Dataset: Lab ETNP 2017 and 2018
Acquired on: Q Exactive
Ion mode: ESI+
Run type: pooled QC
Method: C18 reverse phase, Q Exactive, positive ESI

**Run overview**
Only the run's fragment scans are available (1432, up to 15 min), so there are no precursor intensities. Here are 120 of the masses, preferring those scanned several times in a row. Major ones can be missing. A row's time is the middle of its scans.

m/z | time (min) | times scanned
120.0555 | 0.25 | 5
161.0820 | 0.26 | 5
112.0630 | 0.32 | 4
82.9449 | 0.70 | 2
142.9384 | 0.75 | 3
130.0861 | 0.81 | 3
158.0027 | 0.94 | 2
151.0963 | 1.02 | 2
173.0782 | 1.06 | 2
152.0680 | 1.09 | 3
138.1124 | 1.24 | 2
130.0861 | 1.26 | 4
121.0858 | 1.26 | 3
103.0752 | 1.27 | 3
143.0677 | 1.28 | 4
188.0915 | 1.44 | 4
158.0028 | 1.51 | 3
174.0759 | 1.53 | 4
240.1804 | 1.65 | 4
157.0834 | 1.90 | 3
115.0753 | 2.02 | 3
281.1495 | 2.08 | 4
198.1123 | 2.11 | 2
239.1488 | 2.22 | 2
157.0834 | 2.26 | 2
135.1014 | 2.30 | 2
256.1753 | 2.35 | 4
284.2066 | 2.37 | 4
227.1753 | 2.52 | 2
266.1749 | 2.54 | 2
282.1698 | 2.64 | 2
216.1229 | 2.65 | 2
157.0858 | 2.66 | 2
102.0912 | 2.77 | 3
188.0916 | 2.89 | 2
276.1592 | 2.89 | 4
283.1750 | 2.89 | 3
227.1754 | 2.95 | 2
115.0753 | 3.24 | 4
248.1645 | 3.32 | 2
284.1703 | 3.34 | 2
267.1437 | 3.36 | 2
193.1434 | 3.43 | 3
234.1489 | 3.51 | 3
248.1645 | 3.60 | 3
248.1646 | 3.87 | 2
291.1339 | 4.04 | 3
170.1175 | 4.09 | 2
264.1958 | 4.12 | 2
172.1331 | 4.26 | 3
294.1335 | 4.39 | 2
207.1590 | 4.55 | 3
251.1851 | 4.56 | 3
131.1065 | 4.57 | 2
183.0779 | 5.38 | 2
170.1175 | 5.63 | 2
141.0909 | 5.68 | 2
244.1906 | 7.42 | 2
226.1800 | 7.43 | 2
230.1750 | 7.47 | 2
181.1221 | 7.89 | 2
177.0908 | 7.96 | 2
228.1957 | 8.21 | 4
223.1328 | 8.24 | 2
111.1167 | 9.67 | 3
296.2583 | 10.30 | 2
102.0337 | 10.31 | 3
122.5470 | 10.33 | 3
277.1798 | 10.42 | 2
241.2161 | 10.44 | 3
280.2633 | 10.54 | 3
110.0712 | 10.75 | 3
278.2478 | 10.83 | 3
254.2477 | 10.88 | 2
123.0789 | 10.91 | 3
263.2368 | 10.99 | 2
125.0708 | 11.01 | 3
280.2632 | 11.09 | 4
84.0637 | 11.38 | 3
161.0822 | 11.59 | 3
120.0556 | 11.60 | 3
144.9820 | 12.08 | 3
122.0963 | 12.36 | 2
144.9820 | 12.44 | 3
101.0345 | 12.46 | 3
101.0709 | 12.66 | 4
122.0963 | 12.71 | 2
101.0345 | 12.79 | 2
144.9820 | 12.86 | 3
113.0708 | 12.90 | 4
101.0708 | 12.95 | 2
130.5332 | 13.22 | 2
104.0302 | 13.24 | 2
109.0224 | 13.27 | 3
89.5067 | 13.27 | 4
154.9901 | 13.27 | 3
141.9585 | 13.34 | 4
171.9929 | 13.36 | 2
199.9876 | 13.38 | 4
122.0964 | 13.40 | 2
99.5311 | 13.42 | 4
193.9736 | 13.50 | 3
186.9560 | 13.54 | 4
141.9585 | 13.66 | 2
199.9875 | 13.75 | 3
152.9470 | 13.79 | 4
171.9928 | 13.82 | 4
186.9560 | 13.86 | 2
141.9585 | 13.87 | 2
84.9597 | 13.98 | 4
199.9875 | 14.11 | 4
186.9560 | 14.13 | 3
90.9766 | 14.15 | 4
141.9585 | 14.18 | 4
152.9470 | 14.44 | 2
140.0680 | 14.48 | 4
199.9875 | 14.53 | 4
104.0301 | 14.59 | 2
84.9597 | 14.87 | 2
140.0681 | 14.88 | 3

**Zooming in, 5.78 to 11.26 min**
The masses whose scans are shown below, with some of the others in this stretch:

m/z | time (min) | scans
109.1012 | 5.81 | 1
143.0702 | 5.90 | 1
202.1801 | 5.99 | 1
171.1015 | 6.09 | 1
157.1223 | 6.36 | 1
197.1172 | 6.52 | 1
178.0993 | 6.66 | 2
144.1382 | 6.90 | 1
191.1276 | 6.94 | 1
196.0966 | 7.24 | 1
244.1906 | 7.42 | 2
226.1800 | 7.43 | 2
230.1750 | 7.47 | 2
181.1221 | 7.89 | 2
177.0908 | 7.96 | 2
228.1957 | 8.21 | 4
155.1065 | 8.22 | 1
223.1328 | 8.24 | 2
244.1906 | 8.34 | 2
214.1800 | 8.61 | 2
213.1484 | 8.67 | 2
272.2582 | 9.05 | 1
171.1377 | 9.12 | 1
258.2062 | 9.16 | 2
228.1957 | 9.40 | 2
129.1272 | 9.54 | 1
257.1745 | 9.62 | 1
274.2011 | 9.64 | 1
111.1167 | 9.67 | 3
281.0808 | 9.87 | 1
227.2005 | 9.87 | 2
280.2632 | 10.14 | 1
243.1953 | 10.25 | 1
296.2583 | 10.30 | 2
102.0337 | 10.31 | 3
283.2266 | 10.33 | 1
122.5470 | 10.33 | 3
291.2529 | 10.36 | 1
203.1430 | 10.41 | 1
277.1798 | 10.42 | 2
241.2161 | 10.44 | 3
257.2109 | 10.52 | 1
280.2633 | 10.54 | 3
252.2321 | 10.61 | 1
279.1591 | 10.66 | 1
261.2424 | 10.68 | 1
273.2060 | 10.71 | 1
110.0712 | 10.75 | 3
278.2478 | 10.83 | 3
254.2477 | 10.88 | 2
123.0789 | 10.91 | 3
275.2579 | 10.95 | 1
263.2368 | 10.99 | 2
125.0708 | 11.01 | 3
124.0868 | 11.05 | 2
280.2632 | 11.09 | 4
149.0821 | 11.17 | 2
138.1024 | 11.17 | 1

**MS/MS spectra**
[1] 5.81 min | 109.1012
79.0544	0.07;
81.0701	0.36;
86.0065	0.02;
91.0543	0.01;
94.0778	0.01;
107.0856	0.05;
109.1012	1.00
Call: Peaks explained: 81.0701 C6H9+, 79.0544 C6H7+. The ion is C8H13+. (p = 1.00)

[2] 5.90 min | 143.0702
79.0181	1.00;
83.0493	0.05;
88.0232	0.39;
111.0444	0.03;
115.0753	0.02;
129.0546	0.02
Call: The ion is C7H11O3+. Possibly formed in the source. (p = 0.98)

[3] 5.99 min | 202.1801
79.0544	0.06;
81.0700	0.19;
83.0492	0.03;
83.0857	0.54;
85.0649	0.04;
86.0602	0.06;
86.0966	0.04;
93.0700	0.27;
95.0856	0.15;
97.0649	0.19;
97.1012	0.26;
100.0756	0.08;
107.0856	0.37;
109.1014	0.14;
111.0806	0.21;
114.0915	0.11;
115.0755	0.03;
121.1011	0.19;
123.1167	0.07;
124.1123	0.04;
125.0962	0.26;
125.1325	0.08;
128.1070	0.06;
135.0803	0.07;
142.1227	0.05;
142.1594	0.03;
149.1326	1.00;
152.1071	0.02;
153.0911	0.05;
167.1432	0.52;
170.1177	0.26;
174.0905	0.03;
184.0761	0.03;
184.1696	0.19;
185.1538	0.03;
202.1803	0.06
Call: Assigned ions: 167.1432 C11H19O+, 149.1326 C11H17+, 107.0856 C8H11+, 83.0857 C6H11+. The ion is C11H24NO2+. (p = 1.00)

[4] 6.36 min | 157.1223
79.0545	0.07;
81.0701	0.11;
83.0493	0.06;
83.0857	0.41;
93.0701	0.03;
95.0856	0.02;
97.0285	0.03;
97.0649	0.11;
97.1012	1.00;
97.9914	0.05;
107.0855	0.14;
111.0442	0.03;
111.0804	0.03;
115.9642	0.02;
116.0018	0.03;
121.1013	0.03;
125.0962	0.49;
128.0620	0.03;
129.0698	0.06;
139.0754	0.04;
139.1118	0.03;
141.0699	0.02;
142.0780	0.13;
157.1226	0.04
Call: The ion is C9H17O2+. (p = 1.00)

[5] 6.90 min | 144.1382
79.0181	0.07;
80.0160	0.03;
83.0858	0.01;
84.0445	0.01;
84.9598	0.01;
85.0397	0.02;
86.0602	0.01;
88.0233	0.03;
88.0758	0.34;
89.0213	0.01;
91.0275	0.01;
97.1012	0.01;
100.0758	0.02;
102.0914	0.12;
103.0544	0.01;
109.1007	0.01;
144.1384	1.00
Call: C8H18NO+; most likely C8H17NO as [M+H]+. No structure assigned. (p = 0.94). Class: Fatty Acyls.
Chance of each structure for C8H17NO [M+H]+:
- Octanamide, CCCCCCCC(N)=O, p=0.50
- something else, p=0.50

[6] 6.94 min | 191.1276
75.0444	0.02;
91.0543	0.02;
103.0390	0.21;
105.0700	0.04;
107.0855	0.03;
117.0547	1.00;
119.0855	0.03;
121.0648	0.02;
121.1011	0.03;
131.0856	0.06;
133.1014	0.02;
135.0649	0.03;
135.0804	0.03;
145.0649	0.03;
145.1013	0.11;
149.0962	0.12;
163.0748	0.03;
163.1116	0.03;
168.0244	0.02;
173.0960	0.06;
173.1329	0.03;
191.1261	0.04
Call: Peaks explained: 117.0547 C5H9O3+, 103.0390 C4H7O3+. C9H19O4+; most likely C9H18O4 as [M+H]+. No structure assigned. (p = 0.92)

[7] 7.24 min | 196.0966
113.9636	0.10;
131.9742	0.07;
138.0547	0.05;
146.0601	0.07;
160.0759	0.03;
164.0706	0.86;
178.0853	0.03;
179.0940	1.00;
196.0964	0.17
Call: C10H14NO3+; most likely C10H13NO3 as [M+H]+. No structure assigned. (p = 0.96)

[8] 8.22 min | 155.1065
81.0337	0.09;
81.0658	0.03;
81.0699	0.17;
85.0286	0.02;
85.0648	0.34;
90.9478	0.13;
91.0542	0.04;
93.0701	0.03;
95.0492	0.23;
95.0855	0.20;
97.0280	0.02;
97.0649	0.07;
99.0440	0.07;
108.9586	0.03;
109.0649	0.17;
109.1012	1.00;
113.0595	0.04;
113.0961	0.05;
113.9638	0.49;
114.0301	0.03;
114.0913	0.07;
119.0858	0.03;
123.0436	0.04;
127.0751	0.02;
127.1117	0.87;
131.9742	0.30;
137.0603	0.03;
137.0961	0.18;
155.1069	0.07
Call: The ion is C9H15O2+. (p = 1.00)

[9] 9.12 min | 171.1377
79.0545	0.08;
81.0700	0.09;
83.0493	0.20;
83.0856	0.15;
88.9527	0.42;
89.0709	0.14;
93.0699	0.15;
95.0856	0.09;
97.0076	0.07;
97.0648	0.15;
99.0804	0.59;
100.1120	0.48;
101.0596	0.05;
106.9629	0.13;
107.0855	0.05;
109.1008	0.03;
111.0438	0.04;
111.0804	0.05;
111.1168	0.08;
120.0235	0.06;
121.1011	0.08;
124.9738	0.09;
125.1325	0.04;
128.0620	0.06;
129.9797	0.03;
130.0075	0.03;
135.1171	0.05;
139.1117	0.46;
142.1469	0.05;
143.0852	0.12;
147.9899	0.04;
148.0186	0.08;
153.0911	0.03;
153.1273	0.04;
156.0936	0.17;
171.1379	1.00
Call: C10H19O2+; most likely C10H18O2 as [M+H]+. No structure assigned. (p = 0.94)

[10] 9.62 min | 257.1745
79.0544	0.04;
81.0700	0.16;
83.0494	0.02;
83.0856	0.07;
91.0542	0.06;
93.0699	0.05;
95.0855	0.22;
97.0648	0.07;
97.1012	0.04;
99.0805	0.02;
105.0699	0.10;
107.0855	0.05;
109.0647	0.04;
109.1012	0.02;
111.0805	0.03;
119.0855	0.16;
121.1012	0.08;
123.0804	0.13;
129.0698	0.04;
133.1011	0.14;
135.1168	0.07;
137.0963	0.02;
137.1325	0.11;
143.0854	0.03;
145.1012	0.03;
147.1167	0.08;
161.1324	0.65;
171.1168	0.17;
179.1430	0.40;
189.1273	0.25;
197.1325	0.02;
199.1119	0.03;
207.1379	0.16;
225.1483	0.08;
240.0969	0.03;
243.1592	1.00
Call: Tentatively the lipid FA 13:2;O2 methyl ester (C14H24O4, [M+H]+). (p = 0.56)

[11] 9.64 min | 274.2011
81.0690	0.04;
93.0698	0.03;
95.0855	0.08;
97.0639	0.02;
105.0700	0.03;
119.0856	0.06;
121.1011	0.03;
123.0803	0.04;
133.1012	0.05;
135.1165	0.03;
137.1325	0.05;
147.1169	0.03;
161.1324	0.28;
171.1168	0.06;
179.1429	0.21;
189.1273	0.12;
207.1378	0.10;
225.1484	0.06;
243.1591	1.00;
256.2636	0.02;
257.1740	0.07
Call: Elutes with scan 10, and together they fit one molecule, C14H24O4, as [M+H]+ there and [M+NH4]+ here. The ion is then C14H28NO4+.

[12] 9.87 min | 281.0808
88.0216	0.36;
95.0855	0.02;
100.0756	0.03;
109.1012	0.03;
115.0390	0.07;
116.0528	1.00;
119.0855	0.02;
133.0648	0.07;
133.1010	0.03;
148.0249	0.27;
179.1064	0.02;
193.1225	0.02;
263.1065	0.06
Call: Peaks explained: 148.0249 C5H10NS2+, 116.0528 C5H10NS+, 88.0216 C3H6NS+. C10H21N2OS3+; most likely C10H20N2OS3 as [M+H]+. No structure assigned. (p = 0.96).
Chance of each structure for C10H20N2OS3 [M+H]+:
- S-(diethylcarbamothioylsulfanyl) N,N-diethylcarbamothioate, CCN(CC)C(=O)SSC(=S)N(CC)CC, p=0.27
- something else, p=0.73

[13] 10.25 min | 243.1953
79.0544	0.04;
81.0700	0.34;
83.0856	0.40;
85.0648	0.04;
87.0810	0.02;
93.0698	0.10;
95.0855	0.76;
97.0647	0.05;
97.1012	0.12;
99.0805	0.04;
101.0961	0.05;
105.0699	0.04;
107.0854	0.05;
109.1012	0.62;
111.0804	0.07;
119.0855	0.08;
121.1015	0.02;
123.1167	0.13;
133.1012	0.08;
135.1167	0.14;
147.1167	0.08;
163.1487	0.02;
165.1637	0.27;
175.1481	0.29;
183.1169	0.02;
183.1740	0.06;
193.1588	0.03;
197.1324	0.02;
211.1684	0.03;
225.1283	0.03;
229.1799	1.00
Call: C14H27O3+; most likely C14H26O3 as [M+H]+. No structure assigned. (p = 0.98).
Chance of each structure for C14H26O3 [M+H]+:
- methyl 11-oxotridecanoate, CCC(=O)CCCCCCCCCC(=O)OC, p=0.14
- something else, p=0.86

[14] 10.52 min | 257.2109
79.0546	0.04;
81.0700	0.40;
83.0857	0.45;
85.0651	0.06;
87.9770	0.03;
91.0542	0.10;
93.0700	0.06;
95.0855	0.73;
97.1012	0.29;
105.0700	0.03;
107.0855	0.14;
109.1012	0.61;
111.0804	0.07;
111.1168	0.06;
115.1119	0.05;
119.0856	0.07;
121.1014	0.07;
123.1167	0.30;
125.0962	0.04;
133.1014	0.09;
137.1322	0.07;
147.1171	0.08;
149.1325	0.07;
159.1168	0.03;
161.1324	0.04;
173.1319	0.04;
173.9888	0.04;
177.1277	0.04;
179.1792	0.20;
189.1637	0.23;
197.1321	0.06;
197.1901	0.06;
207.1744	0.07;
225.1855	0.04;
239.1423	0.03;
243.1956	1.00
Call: The ion is C15H29O3+. (p = 1.00)

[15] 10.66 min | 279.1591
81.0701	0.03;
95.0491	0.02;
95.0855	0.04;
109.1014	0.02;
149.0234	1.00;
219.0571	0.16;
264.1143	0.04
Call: Assigned ions: 149.0234 C8H5O3+, 95.0855 C7H11+. [M+H]+ of C16H22O4. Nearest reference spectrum Dibutyl phthalate, CCCCOC(=O)c1ccccc1C(=O)OCCCC; the fit is partial, so an isomer is as likely.

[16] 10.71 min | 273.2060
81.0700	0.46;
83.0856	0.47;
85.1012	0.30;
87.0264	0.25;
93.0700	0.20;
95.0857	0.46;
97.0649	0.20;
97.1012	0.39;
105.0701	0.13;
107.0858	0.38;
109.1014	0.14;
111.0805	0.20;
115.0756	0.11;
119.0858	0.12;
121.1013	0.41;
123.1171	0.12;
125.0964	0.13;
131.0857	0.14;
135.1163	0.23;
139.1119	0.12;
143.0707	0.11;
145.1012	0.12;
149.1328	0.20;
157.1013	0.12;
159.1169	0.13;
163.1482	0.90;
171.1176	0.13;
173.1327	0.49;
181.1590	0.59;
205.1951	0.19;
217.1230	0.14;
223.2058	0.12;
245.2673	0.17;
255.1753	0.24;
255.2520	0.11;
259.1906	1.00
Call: Fragment formulas: 259.1906 C14H27O4+, 181.1590 C12H21O+, 173.1327 C13H17+, 163.1482 C12H19+, 95.0857 C7H11+, 83.0856 C6H11+. C15H29O4+; most likely C15H28O4 as [M+H]+. No structure assigned. (p = 0.95). Class: Fatty Acyls.
Chance of each structure for C15H28O4 [M+H]+:
- Dimethyl brassylate, COC(=O)CCCCCCCCCCCC(=O)OC, p=0.15
- something else, p=0.85

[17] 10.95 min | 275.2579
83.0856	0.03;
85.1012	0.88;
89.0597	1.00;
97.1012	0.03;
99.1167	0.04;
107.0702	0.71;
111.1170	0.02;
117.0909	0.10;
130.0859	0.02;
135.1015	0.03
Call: Assigned product ions: 117.0909 C6H13O2+, 107.0702 C4H11O3+, 85.1012 C6H13+. C16H35O3+; most likely C16H34O3 as [M+H]+. No structure assigned. (p = 0.98).
Chance of each structure for C16H34O3 [M+H]+:
- 2-(2-dodecoxyethoxy)ethanol, CCCCCCCCCCCCOCCOCCO, p=0.55
- something else, p=0.45

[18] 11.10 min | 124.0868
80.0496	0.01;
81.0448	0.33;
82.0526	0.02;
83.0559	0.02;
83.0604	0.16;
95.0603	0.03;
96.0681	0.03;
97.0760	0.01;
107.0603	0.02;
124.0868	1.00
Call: Peaks explained: 107.0603 C6H7N2+, 97.0760 C5H9N2+, 95.0603 C5H7N2+, 83.0604 C4H7N2+, 81.0448 C4H5N2+. The ion is C6H10N3+. (p = 1.00)

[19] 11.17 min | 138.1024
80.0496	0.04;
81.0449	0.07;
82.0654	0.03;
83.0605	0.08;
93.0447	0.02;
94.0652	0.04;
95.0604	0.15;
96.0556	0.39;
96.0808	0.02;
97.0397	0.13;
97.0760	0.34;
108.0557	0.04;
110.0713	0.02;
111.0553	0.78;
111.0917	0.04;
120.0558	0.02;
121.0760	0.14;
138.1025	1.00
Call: Precursor loses NH3 to 121.0760, C3H6 to 96.0556. The ion is C7H12N3+. (p = 1.00)

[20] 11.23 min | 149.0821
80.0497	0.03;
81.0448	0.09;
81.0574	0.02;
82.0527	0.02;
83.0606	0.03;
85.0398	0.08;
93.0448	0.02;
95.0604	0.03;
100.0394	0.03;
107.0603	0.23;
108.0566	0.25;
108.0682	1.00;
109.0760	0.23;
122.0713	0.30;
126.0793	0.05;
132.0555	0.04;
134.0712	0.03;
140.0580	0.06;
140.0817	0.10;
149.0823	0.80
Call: The ion is C7H9N4+. (p = 1.00)

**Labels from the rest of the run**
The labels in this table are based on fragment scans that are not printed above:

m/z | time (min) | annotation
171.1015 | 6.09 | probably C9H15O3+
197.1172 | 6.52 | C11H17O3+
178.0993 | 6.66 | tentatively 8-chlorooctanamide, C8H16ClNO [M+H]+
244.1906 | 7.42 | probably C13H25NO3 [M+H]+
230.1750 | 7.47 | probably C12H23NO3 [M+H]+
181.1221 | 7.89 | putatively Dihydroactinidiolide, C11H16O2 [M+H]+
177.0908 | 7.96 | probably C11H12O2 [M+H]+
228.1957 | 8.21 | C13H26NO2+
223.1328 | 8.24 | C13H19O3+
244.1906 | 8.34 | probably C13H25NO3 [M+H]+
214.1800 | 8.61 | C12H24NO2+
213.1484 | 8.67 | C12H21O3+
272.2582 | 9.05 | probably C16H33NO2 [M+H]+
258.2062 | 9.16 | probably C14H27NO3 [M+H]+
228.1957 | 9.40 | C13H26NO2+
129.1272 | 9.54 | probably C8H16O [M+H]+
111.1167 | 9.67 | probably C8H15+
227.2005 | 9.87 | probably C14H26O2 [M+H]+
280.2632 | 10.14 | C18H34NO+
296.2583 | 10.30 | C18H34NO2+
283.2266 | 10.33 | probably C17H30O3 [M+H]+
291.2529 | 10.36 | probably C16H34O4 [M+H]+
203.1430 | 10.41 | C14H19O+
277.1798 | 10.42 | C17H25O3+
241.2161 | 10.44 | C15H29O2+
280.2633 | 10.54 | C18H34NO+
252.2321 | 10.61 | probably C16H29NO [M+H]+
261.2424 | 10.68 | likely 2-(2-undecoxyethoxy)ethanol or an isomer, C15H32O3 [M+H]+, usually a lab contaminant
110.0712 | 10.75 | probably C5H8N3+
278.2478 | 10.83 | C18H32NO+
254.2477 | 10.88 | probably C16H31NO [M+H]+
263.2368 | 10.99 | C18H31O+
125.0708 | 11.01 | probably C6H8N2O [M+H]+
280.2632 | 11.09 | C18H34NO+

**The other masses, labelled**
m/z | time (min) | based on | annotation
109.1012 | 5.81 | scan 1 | C8H13+
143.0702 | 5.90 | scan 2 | C7H11O3+
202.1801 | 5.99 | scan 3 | C11H24NO2+
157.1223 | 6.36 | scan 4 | C9H17O2+
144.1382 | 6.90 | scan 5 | probably C8H17NO [M+H]+
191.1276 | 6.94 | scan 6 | probably C9H18O4 [M+H]+
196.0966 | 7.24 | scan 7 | probably C10H13NO3 [M+H]+
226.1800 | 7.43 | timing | probably [M+H-H2O]+ of the molecule that gives 244.1906 (C13H25NO3)
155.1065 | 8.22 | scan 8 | C9H15O2+
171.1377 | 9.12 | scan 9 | probably C10H18O2 [M+H]+
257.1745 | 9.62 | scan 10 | tentatively FA 13:2;O2 methyl ester, C14H24O4 [M+H]+
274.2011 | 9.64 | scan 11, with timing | probably [M+NH4]+ of the molecule that gives 257.1745 (tentatively FA 13:2;O2 methyl ester)
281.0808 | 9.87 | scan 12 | probably C10H20N2OS3 [M+H]+
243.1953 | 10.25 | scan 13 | probably C14H26O3 [M+H]+
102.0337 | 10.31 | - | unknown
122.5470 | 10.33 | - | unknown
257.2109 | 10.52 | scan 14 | C15H29O3+
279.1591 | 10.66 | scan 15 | tentatively Dibutyl phthalate or an isomer, C16H22O4 [M+H]+, usually a lab contaminant
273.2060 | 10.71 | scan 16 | probably C15H28O4 [M+H]+
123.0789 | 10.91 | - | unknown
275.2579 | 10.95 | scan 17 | probably C16H34O3 [M+H]+
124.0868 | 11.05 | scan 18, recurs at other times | C6H10N3+ (perhaps background, or a peak's tail)
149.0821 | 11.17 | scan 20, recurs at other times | C7H9N4+ (perhaps background, or a peak's tail)
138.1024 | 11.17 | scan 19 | C7H12N3+

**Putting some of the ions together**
- At 7.42 min, 2 masses probably come from one molecule, C13H25NO3: 244.1906 [M+H]+ and 226.1800 [M+H-H2O]+.
- At 9.62 min, 2 masses probably come from one molecule, tentatively FA 13:2;O2 methyl ester (C14H24O4): 257.1745 [M+H]+ and 274.2011 [M+NH4]+.